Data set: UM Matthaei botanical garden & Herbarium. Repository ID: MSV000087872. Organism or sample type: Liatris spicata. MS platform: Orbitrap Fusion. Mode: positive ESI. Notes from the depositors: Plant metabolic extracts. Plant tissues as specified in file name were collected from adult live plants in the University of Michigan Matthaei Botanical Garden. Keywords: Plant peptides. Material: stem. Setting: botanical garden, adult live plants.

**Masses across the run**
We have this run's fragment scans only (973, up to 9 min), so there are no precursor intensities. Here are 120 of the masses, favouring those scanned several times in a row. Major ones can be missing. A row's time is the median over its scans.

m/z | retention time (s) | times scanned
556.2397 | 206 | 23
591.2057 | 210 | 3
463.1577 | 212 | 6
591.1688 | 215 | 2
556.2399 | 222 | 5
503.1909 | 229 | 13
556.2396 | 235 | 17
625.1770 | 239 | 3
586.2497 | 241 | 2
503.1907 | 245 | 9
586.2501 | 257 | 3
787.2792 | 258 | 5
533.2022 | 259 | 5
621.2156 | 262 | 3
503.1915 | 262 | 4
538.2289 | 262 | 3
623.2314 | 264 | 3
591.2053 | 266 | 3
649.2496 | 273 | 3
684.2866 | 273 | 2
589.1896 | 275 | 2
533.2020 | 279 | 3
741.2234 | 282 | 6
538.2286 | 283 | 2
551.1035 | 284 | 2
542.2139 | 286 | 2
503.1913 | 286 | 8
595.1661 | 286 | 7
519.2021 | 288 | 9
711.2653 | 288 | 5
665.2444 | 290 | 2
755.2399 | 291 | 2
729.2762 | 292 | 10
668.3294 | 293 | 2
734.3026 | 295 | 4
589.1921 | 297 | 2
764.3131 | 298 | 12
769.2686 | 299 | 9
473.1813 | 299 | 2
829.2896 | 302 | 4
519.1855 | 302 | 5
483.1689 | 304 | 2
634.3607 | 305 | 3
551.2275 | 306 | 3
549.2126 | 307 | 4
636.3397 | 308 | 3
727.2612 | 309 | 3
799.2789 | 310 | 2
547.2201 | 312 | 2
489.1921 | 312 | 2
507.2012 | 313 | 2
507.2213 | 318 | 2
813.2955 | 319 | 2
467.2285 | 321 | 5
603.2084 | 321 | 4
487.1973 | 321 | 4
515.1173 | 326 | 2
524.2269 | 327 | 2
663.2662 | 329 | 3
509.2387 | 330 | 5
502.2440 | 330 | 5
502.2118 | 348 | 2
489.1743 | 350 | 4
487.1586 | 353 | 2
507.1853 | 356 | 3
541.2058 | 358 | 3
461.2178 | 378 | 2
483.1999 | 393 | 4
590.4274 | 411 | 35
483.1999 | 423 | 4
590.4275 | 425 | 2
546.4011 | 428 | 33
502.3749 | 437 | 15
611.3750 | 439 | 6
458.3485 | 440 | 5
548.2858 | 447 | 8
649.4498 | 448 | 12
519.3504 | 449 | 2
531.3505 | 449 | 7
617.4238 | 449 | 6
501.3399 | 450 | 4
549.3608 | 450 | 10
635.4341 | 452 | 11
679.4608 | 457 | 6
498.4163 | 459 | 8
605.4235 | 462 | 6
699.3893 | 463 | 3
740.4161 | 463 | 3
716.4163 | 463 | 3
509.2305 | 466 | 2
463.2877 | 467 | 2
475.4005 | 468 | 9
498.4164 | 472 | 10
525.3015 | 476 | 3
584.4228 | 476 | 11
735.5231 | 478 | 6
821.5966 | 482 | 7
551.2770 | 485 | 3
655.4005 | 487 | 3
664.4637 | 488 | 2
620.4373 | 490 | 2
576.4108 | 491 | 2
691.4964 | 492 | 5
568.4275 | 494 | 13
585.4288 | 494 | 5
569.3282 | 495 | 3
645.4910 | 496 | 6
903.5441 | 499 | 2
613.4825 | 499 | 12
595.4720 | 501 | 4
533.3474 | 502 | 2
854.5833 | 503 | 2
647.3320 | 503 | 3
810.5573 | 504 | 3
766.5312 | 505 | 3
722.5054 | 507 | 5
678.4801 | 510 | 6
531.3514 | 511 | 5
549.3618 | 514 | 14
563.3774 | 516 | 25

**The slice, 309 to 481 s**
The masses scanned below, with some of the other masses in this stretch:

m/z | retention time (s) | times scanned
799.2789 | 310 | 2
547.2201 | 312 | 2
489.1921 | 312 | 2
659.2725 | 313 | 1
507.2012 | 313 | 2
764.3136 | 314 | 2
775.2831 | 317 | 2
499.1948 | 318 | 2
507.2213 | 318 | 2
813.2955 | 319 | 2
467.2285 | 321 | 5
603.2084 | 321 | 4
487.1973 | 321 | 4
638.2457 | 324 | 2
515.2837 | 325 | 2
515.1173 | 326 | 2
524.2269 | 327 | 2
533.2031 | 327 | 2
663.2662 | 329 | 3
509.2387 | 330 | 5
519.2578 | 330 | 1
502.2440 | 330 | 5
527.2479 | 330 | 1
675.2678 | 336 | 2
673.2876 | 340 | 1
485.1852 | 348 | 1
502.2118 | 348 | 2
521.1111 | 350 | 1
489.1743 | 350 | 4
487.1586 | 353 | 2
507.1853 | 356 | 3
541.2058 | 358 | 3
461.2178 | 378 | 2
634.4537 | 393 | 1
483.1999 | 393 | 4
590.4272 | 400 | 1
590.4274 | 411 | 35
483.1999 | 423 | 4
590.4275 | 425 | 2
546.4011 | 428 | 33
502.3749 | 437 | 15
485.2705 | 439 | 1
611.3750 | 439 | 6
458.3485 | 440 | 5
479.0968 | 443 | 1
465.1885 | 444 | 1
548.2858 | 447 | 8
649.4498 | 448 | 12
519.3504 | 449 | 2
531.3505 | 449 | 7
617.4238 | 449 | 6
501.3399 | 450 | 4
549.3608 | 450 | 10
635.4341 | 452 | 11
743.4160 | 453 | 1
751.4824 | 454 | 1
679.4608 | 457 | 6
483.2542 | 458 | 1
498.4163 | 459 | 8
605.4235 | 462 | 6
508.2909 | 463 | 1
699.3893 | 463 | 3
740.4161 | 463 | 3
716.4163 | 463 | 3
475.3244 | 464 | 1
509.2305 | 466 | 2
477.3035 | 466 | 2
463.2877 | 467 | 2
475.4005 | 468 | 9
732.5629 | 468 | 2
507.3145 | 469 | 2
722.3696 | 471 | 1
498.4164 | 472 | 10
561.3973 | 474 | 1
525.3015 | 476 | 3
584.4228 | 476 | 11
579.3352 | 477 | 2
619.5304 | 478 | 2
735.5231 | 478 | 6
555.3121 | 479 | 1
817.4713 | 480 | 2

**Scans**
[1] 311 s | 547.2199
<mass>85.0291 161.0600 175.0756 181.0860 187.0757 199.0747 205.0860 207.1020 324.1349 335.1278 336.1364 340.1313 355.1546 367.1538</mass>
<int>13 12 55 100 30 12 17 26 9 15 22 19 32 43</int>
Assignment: Tentatively Woorenoside I, COc1cc(C2Oc3c(OC)cc(C=CCOC4OC(CO)C(O)C(O)C4O)cc3C2CO)cc(OC)c1OC or a related isomer (C28H36O12, [M+H-H2O]+).
Fragment ions:
- m/z 367.1538 C22H23O5+
- m/z 355.1546 C21H23O5+
- m/z 340.1313 C20H20O5+•
- m/z 336.1364 C21H20O4+•
- m/z 335.1278 C21H19O4+
- m/z 207.1020 C12H15O3+
- m/z 205.0860 C12H13O3+
- m/z 187.0757 C12H11O2+
- m/z 181.0860 C10H13O3+
- m/z 175.0756 C11H11O2+
- m/z 161.0600 C10H9O2+
- m/z 85.0291 C4H5O2+

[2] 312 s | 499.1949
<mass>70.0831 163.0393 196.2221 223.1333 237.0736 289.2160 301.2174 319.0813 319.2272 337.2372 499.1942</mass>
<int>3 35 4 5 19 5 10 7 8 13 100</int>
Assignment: C25H32NaO9+; most likely C25H32O9 as [M+Na]+. No structure assigned. A better scan would help confirm this.
Fragment ions:
- m/z 499.1942 C25H32NaO9+ (precursor)
- m/z 319.0813 C16H15O7+
- m/z 301.2174 C20H29O2+
- m/z 289.2160 C19H29O2+
- m/z 237.0736 C10H14NaO5+
- m/z 223.1333 C13H19O3+
- m/z 163.0393 C9H7O3+

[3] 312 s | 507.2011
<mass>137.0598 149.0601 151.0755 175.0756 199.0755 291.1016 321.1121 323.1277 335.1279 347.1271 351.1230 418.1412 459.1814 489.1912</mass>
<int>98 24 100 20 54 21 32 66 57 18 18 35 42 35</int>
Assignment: C29H31O8+; most likely C29H30O8 as [M+H]+. No structure assigned.
Fragment ions:
- m/z 489.1912 C29H29O7+ loss of H2O
- m/z 459.1814 C28H27O6+ loss of CH4O2
- m/z 418.1412 C25H22O6+•
- m/z 351.1230 C21H19O5+
- m/z 347.1271 C22H19O4+
- m/z 335.1279 C21H19O4+
- m/z 323.1277 C20H19O4+
- m/z 321.1121 C20H17O4+
- m/z 291.1016 C19H15O3+
- m/z 199.0755 C13H11O2+
- m/z 175.0756 C11H11O2+
- m/z 151.0755 C9H11O2+
- m/z 149.0601 C9H9O2+
- m/z 137.0598 C8H9O2+

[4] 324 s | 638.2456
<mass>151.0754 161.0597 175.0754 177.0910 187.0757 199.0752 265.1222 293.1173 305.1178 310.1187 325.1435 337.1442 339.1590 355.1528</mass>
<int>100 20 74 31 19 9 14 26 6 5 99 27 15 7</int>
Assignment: Ion formula probably C30H40NO14+.
Fragment ions:
- m/z 339.1590 C21H23O4+
- m/z 337.1442 C21H21O4+
- m/z 325.1435 C20H21O4+
- m/z 305.1178 C20H17O3+
- m/z 293.1173 C19H17O3+
- m/z 265.1222 C18H17O2+
- m/z 199.0752 C13H11O2+
- m/z 187.0757 C12H11O2+
- m/z 177.0910 C11H13O2+
- m/z 175.0754 C11H11O2+
- m/z 161.0597 C10H9O2+
- m/z 151.0754 C9H11O2+

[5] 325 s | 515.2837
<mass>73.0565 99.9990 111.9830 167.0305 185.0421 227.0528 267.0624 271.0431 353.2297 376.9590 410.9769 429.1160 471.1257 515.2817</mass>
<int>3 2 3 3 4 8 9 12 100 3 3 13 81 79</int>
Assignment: Ion formula probably C24H44NaO10+.
Fragment ions:
- m/z 515.2817 C24H44NaO10+ (precursor)
- m/z 353.2297 C18H34NaO5+
- m/z 271.0431 C9H12NaO8+
- m/z 227.0528 C8H12NaO6+

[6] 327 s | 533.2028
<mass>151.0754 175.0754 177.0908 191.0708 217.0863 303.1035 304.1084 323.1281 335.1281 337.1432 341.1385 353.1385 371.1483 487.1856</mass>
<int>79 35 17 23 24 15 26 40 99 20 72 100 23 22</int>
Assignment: C27H33O11+; most likely C27H32O11 as [M+H]+. No structure assigned.
Fragment ions:
- m/z 371.1483 C21H23O6+
- m/z 353.1385 C21H21O5+
- m/z 341.1385 C20H21O5+
- m/z 337.1432 C21H21O4+
- m/z 335.1281 C21H19O4+
- m/z 323.1281 C20H19O4+
- m/z 217.0863 C13H13O3+
- m/z 191.0708 C11H11O3+
- m/z 177.0908 C11H13O2+
- m/z 175.0754 C11H11O2+
- m/z 151.0754 C9H11O2+

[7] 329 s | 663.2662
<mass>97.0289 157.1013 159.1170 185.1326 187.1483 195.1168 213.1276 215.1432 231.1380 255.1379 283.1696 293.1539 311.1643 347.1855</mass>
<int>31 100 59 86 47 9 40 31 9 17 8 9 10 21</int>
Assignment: Ion formula probably C33H43O14+. Another ion of the same compound would help confirm this.
Fragment ions:
- m/z 347.1855 C20H27O5+
- m/z 311.1643 C20H23O3+
- m/z 293.1539 C20H21O2+
- m/z 283.1696 C19H23O2+
- m/z 255.1379 C17H19O2+
- m/z 231.1380 C15H19O2+
- m/z 215.1432 C15H19O+
- m/z 213.1276 C15H17O+
- m/z 195.1168 C15H15+
- m/z 187.1483 C14H19+
- m/z 185.1326 C14H17+
- m/z 159.1170 C12H15+
- m/z 157.1013 C12H13+
- m/z 97.0289 C5H5O2+

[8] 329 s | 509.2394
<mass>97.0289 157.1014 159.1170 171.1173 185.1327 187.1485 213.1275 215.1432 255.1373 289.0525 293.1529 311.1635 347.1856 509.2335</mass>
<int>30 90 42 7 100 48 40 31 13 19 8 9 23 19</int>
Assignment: Ion formula probably C26H37O10+.
Fragment ions:
- m/z 509.2335 C26H37O10+ (precursor)
- m/z 347.1856 C20H27O5+
- m/z 311.1635 C20H23O3+
- m/z 215.1432 C15H19O+
- m/z 213.1275 C15H17O+
- m/z 187.1485 C14H19+
- m/z 185.1327 C14H17+
- m/z 171.1173 C13H15+
- m/z 159.1170 C12H15+
- m/z 157.1014 C12H13+
- m/z 97.0289 C5H5O2+

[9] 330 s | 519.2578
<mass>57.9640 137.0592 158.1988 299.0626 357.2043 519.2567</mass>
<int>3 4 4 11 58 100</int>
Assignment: Ion formula probably C26H40NaO9+.
Fragment ions:
- m/z 519.2567 C26H40NaO9+ (precursor)
- m/z 357.2043 C20H30NaO4+
- m/z 137.0592 C8H9O2+

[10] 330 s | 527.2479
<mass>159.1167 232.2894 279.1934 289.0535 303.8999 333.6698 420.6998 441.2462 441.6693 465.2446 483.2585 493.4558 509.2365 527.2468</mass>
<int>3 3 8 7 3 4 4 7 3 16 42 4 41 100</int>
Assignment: C24H40NaO11+; most likely C24H40O11 as [M+Na]+. No structure assigned.
Fragment ions:
- m/z 527.2468 C24H40NaO11+ (precursor)
- m/z 509.2365 C24H38NaO10+ loss of H2O
- m/z 483.2585 C23H40NaO9+ loss of CO2
- m/z 441.2462 C21H38NaO8+ loss of C3H2O3
- m/z 289.0535 C9H14NaO9+
- m/z 279.1934 C15H28NaO3+
- m/z 159.1167 C12H15+

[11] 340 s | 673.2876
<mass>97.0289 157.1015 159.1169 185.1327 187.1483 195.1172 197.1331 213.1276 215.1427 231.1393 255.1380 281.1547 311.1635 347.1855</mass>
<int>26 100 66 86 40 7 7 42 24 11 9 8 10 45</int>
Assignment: By mass alone: 159.1169 C12H15+, 157.1015 C12H13+, 97.0289 C5H5O2+. No confident formula. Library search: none.

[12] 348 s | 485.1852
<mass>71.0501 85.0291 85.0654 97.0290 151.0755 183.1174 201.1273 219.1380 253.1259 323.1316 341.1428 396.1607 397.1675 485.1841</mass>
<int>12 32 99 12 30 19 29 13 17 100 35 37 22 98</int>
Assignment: Neutral losses: C6H10O5 to 323.1316. By mass alone: 97.0290 C5H5O2+, 85.0654 C5H9O+, 85.0291 C4H5O2+. No confident formula. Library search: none.

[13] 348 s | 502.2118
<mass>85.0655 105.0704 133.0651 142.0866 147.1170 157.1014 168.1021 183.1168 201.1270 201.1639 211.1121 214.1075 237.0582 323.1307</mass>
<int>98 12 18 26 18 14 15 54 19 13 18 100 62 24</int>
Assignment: By mass alone: 157.1014 C12H13+, 147.1170 C11H15+, 142.0866 C7H12NO2+, 105.0704 C8H9+, 85.0655 C5H9O+. No confident formula. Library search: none.

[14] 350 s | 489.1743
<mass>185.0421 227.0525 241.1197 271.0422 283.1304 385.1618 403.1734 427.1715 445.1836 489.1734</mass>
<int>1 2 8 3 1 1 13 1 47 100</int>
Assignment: C23H30NaO10+; most likely C23H30O10 as [M+Na]+. No structure assigned.
Fragment ions:
- m/z 489.1734 C23H30NaO10+ (precursor)
- m/z 445.1836 C22H30NaO8+ loss of CO2
- m/z 403.1734 C20H28NaO7+ loss of C3H2O3
- m/z 271.0422 C9H12NaO8+
- m/z 241.1197 C14H18NaO2+
- m/z 227.0525 C8H12NaO6+

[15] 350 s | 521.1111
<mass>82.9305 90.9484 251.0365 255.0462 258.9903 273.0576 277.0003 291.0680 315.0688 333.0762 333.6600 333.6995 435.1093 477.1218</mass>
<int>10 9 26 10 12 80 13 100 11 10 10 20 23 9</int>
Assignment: Ion formula probably C18H26NaO16+.

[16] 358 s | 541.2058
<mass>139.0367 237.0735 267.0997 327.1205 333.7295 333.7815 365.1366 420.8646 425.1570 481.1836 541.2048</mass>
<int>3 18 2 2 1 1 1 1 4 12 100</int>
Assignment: Ion formula probably C24H38KO11+. Another ion of the same compound would help confirm this.

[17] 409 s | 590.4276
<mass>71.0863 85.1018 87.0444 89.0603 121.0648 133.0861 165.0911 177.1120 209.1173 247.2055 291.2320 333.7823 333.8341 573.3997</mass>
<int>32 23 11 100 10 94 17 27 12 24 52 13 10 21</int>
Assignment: Tentatively CCCCCCCCCc1ccc(OCCOCCOCCOCCOCCOCCOCCOCCO)cc1 or a related isomer (C31H56O9, [M+NH4]+). Likely class: Phenol ethers.
Possible structures for C31H56O9 [M+NH4]+ (probability):
- CCCCCCCCCc1ccc(OCCOCCOCCOCCOCCOCCOCCOCCO)cc1 (30%)
- CCCCCCC(C)(C)c1ccc(OCCOCCOCCOCCOCCOCCOCCOCCO)cc1 (20%)
- none of these (50%)
Fragment ions:
- m/z 573.3997 C31H57O9+ loss of NH3
- m/z 291.2320 C19H31O2+
- m/z 247.2055 C17H27O+
- m/z 209.1173 C12H17O3+
- m/z 165.0911 C10H13O2+
- m/z 121.0648 C8H9O+
- m/z 87.0444 C4H7O2+
- m/z 85.1018 C6H13+
- m/z 71.0863 C5H11+

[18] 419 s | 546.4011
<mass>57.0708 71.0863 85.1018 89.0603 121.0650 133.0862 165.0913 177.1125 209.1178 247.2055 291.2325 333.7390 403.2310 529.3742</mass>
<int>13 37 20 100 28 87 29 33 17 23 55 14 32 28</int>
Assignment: Tentatively CCCCCCCCCc1ccc(OCCOCCOCCOCCOCCOCCOCCO)cc1 or a related isomer (C29H52O8, [M+NH4]+). Likely class: Benzene and substituted derivatives.
Possible structures for C29H52O8 [M+NH4]+ (probability):
- CCCCCCCCCc1ccc(OCCOCCOCCOCCOCCOCCOCCO)cc1 (21%)
- CCCCCCC(C)(C)c1ccc(OCCOCCOCCOCCOCCOCCOCCO)cc1 (18%)
- none of these (61%)
Fragment ions:
- m/z 529.3742 C29H53O8+ loss of NH3
- m/z 291.2325 C19H31O2+
- m/z 247.2055 C17H27O+
- m/z 209.1178 C12H17O3+
- m/z 165.0913 C10H13O2+
- m/z 121.0650 C8H9O+
- m/z 85.1018 C6H13+
- m/z 71.0863 C5H11+
- m/z 57.0708 C4H9+

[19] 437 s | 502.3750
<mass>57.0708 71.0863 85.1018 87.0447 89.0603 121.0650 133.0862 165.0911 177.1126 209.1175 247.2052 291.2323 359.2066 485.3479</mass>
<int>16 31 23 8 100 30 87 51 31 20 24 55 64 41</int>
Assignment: C27H52NO7+; most likely C27H48O7 as [M+NH4]+. No structure assigned. Likely class: Benzene and substituted derivatives.
Possible structures for C27H48O7 [M+NH4]+ (probability):
- CCCCCCC(C)(C)c1ccc(OCCOCCOCCOCCOCCOCCO)cc1 (21%)
- CCCCCCCCCc1ccc(OCCOCCOCCOCCOCCOCCO)cc1 (14%)
- none of these (65%)
Fragment ions:
- m/z 485.3479 C27H49O7+ loss of NH3
- m/z 359.2066 C18H31O7+
- m/z 247.2052 C17H27O+
- m/z 209.1175 C12H17O3+
- m/z 165.0911 C10H13O2+
- m/z 121.0650 C8H9O+
- m/z 87.0447 C4H7O2+
- m/z 85.1018 C6H13+
- m/z 71.0863 C5H11+
- m/z 57.0708 C4H9+

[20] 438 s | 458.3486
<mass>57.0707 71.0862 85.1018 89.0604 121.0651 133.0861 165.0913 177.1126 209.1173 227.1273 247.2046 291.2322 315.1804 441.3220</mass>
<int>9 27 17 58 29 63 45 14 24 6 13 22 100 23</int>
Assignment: C25H48NO6+; most likely C25H44O6 as [M+NH4]+. No structure assigned. Likely class: Benzene and substituted derivatives.
Possible structures for C25H44O6 [M+NH4]+ (probability):
- CCCCCCC(C)(C)c1ccc(OCCOCCOCCOCCOCCO)cc1 (28%)
- CCCCCCCCCc1ccc(OCCOCCOCCOCCOCCO)cc1 (14%)
- none of these (58%)
Fragment ions:
- m/z 441.3220 C25H45O6+ loss of NH3
- m/z 315.1804 C16H27O6+
- m/z 227.1273 C12H19O4+
- m/z 209.1173 C12H17O3+
- m/z 165.0913 C10H13O2+
- m/z 121.0651 C8H9O+
- m/z 85.1018 C6H13+
- m/z 71.0862 C5H11+
- m/z 57.0707 C4H9+

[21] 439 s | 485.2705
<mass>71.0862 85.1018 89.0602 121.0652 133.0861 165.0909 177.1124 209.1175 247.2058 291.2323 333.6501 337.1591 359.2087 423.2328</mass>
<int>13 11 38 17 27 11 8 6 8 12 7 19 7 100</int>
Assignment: By mass alone: 133.0861 C6H13O3+, 121.0652 C8H9O+, 89.0602 C4H9O2+, 85.1018 C6H13+, 71.0862 C5H11+. Commonly read as 133.0861 (polyethylene glycol unit), 89.0602 (polyethylene glycol unit), though other structures fit. No confident formula. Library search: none.

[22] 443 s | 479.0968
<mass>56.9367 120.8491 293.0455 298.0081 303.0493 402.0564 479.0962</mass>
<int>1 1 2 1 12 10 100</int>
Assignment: Tentative formulas, best first: C23H20NaO10+, score 0.12. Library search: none.

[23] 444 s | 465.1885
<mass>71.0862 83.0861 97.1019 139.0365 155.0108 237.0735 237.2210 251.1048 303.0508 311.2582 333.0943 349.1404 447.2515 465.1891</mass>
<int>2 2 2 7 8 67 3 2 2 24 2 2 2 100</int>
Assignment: Ion formula probably C25H30NaO7+.
Possible structures for C25H30O7 [M+Na]+ (probability):
- C=C1CC(OC(=O)C(=CCO)COC(=O)C(C)=CC)C2C(=C)C(=O)OC2C2C(C)=CCC12 (14%)
- none of these (86%)
Fragment ions:
- m/z 465.1891 C25H30NaO7+ (precursor)
- m/z 237.0735 C10H14NaO5+
- m/z 139.0365 C5H8NaO3+

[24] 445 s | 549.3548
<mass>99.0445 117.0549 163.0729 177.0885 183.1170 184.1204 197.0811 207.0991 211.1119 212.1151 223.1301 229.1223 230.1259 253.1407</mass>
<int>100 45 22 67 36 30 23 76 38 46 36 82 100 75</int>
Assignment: By mass alone: 117.0549 C5H9O3+, 99.0445 C5H7O2+. No confident formula. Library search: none.

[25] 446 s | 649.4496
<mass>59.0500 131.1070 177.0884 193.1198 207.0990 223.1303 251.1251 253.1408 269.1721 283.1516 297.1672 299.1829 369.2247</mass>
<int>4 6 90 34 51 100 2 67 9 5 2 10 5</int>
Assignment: By mass alone: 131.1070 C7H15O2+. Tentative formulas, best first: C32H66NaO11+, score 0.15. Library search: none.

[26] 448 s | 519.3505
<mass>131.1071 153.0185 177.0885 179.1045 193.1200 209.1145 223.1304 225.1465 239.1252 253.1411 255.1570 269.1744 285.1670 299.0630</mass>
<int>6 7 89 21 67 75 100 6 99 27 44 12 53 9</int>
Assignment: By mass alone: 131.1071 C7H15O2+. No confident formula. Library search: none.

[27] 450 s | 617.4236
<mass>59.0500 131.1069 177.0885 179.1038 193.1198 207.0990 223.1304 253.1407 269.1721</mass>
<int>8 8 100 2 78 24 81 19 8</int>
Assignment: By mass alone: 131.1069 C7H15O2+. No confident formula. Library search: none.

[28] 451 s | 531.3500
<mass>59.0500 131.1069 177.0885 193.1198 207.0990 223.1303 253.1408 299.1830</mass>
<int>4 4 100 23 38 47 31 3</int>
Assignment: Tentative formulas, best first: C26H52NaO9+, score 0.18. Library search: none.

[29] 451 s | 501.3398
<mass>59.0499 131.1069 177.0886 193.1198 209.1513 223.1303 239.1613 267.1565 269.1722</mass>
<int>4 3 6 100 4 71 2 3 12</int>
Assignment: Tentative formulas, best first: C25H50NaO8+, score 0.54. Top candidate: [M+Na]+ of C25H50O8. Assuming C25H50NaO8+: fragment formulas: 269.1722 C13H26NaO4+, 223.1303 C11H20NaO3+, 193.1198 C10H18NaO2+, 59.0499 C3H7O+. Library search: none.

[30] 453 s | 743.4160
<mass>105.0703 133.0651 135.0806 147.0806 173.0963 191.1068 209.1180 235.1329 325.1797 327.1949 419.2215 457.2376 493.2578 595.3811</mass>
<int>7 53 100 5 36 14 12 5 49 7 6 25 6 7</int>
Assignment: Tentative formulas, best first: C45H59O9+, score 0.54. Top candidate: [M+H]+ of C45H58O9. Assuming C45H59O9+: fragment formulas: 595.3811 C40H51O4+, 493.2578 C30H37O6+, 457.2376 C30H33O4+, 419.2215 C27H31O4+, 327.1949 C21H27O3+, 325.1797 C21H25O3+, 235.1329 C14H19O3+, 209.1180 C12H17O3+, 191.1068 C12H15O2+, 173.0963 C12H13O+, 147.0806 C10H11O+, 135.0806 C9H11O+, 133.0651 C9H9O+, 105.0703 C8H9+. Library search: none.

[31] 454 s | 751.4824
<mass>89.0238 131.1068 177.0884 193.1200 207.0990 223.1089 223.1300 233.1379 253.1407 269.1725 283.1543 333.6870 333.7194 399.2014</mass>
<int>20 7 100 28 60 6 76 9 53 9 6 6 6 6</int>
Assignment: By mass alone: 131.1068 C7H15O2+, 89.0238 C3H5O3+. Tentative formulas, best first: C36H72NaO14+, score 0.18. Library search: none.

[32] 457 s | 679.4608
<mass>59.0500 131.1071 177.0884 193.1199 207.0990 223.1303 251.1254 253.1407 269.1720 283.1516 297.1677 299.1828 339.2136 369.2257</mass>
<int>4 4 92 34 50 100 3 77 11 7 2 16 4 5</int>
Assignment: Likely PPG (11), CC(O)COC(C)COC(C)COC(C)COC(C)COC(C)COC(C)COC(C)COC(C)COC(C)COC(C)CO (C33H68O12, [M+Na]+). Likely class: Organooxygen compounds. Another ion of the same compound would help confirm this.
Fragment ions:
- m/z 299.1828 C14H28NaO5+
- m/z 269.1720 C13H26NaO4+
- m/z 131.1071 C7H15O2+

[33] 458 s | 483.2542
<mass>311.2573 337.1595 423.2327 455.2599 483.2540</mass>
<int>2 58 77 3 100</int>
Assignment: Neutral losses: C2H4O2 to 423.2327. Tentative formulas, best first: C32H35O4+, score 0.54. Top candidate: [M+H]+ of C32H34O4. Assuming C32H35O4+: assigned product ions: 455.2599 C31H35O3+, 423.2327 C30H31O2+, 337.1595 C25H21O+. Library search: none.

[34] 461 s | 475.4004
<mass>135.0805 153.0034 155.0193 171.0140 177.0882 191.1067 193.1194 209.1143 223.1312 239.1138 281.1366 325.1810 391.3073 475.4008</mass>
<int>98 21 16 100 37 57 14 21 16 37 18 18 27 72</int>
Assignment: By mass alone: 135.0805 C9H11O+. No confident formula. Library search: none.

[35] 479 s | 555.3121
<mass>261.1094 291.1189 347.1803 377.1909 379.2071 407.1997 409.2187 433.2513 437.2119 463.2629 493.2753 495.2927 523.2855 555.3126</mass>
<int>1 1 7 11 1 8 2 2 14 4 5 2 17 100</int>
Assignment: Neutral losses: CH4O to 523.2855, C2H4O2 to 495.2927. No confident formula. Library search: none.

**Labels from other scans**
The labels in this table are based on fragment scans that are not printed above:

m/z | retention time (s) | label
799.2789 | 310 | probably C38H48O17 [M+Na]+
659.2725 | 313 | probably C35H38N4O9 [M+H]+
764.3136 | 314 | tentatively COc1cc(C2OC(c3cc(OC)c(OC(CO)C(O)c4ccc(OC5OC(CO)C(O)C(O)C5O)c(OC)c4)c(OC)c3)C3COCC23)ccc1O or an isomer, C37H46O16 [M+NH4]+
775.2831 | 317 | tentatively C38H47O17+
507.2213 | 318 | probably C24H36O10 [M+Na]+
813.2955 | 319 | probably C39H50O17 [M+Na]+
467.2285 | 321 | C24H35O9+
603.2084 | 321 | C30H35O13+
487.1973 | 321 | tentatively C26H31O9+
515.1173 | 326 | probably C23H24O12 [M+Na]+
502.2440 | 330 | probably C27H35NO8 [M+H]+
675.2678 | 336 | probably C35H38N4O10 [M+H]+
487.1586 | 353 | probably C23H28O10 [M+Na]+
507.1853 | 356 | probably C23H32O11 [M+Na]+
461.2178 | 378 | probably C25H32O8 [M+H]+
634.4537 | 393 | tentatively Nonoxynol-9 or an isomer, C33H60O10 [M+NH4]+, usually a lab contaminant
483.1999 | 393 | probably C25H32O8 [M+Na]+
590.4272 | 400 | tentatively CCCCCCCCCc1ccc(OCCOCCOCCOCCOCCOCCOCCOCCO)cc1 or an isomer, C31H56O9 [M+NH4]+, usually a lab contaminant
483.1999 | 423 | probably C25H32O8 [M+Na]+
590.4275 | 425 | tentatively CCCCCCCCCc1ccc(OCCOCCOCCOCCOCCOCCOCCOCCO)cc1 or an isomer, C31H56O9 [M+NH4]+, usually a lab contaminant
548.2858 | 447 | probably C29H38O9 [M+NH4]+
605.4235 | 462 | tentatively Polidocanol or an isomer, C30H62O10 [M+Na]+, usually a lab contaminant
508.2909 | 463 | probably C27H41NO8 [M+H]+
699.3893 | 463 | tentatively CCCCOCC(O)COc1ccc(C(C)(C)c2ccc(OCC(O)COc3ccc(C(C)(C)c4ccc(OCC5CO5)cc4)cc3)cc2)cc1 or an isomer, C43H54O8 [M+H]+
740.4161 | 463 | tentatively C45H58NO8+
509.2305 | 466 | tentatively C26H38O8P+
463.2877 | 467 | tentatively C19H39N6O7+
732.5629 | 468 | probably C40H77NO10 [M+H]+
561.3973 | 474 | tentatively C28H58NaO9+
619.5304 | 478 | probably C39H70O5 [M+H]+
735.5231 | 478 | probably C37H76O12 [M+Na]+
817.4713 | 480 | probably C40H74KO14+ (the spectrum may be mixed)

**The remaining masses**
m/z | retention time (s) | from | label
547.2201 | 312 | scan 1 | tentatively Woorenoside I or an isomer, C28H36O12 [M+H-H2O]+
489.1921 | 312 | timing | probably [M+H-H2O]+ of the molecule that gives 507.2012 (C29H30O8)
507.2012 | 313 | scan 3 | probably C29H30O8 [M+H]+
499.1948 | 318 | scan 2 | probably C25H32O9 [M+Na]+
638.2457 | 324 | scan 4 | tentatively C30H40NO14+
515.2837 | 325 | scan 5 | tentatively C24H44NaO10+
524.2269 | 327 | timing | probably [M+Na]+ of the molecule that gives 502.2440 (C27H35NO8)
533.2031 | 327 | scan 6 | probably C27H32O11 [M+H]+
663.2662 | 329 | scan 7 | tentatively C33H43O14+
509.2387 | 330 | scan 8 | tentatively C26H37O10+
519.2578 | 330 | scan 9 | tentatively C26H40NaO9+
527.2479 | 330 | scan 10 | probably C24H40O11 [M+Na]+
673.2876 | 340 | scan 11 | unassigned
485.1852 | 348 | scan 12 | unassigned
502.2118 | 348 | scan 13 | unassigned
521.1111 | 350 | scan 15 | tentatively C18H26NaO16+
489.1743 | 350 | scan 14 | probably C23H30O10 [M+Na]+
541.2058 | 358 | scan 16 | tentatively C24H38KO11+
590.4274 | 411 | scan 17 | tentatively CCCCCCCCCc1ccc(OCCOCCOCCOCCOCCOCCOCCOCCO)cc1 or an isomer, C31H56O9 [M+NH4]+, usually a lab contaminant
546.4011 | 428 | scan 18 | tentatively CCCCCCCCCc1ccc(OCCOCCOCCOCCOCCOCCOCCO)cc1 or an isomer, C29H52O8 [M+NH4]+, usually a lab contaminant
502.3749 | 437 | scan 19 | probably C27H48O7 [M+NH4]+
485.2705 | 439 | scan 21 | unassigned
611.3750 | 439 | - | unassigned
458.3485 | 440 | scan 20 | probably C25H44O6 [M+NH4]+
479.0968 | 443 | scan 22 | unassigned
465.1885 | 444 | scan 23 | tentatively C25H30NaO7+
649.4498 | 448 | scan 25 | unassigned
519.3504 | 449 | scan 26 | unassigned
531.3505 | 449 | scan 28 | unassigned
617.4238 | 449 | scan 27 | unassigned
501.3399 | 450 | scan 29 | unassigned
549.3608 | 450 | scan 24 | unassigned
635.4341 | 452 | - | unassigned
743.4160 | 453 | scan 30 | unassigned
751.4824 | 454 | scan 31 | unassigned
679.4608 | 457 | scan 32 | likely PPG (11), C33H68O12 [M+Na]+, usually a lab contaminant
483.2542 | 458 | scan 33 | unassigned
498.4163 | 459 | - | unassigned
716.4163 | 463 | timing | probably [M+NH4]+ of the molecule that gives 699.3893 (C43H54O8)
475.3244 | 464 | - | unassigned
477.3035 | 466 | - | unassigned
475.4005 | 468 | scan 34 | unassigned
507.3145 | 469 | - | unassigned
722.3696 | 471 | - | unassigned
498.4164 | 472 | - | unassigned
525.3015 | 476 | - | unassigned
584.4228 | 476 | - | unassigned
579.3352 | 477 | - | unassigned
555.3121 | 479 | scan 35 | unassigned

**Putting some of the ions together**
- At 313 s, 2 masses probably come from one molecule, C29H30O8: 507.2012 [M+H]+ and 489.1921 [M+H-H2O]+.
- At 330 s, 2 masses probably come from one molecule, C27H35NO8: 502.2440 [M+H]+ and 524.2269 [M+Na]+.
- At 463 s, 2 masses probably come from one molecule, tentatively CCCCOCC(O)COc1ccc(C(C)(C)c2ccc(OCC(O)COc3ccc(C(C)(C)c4ccc(OCC5CO5)cc4)cc3)cc2)cc1 or an isomer (C43H54O8): 699.3893 [M+H]+ and 716.4163 [M+NH4]+.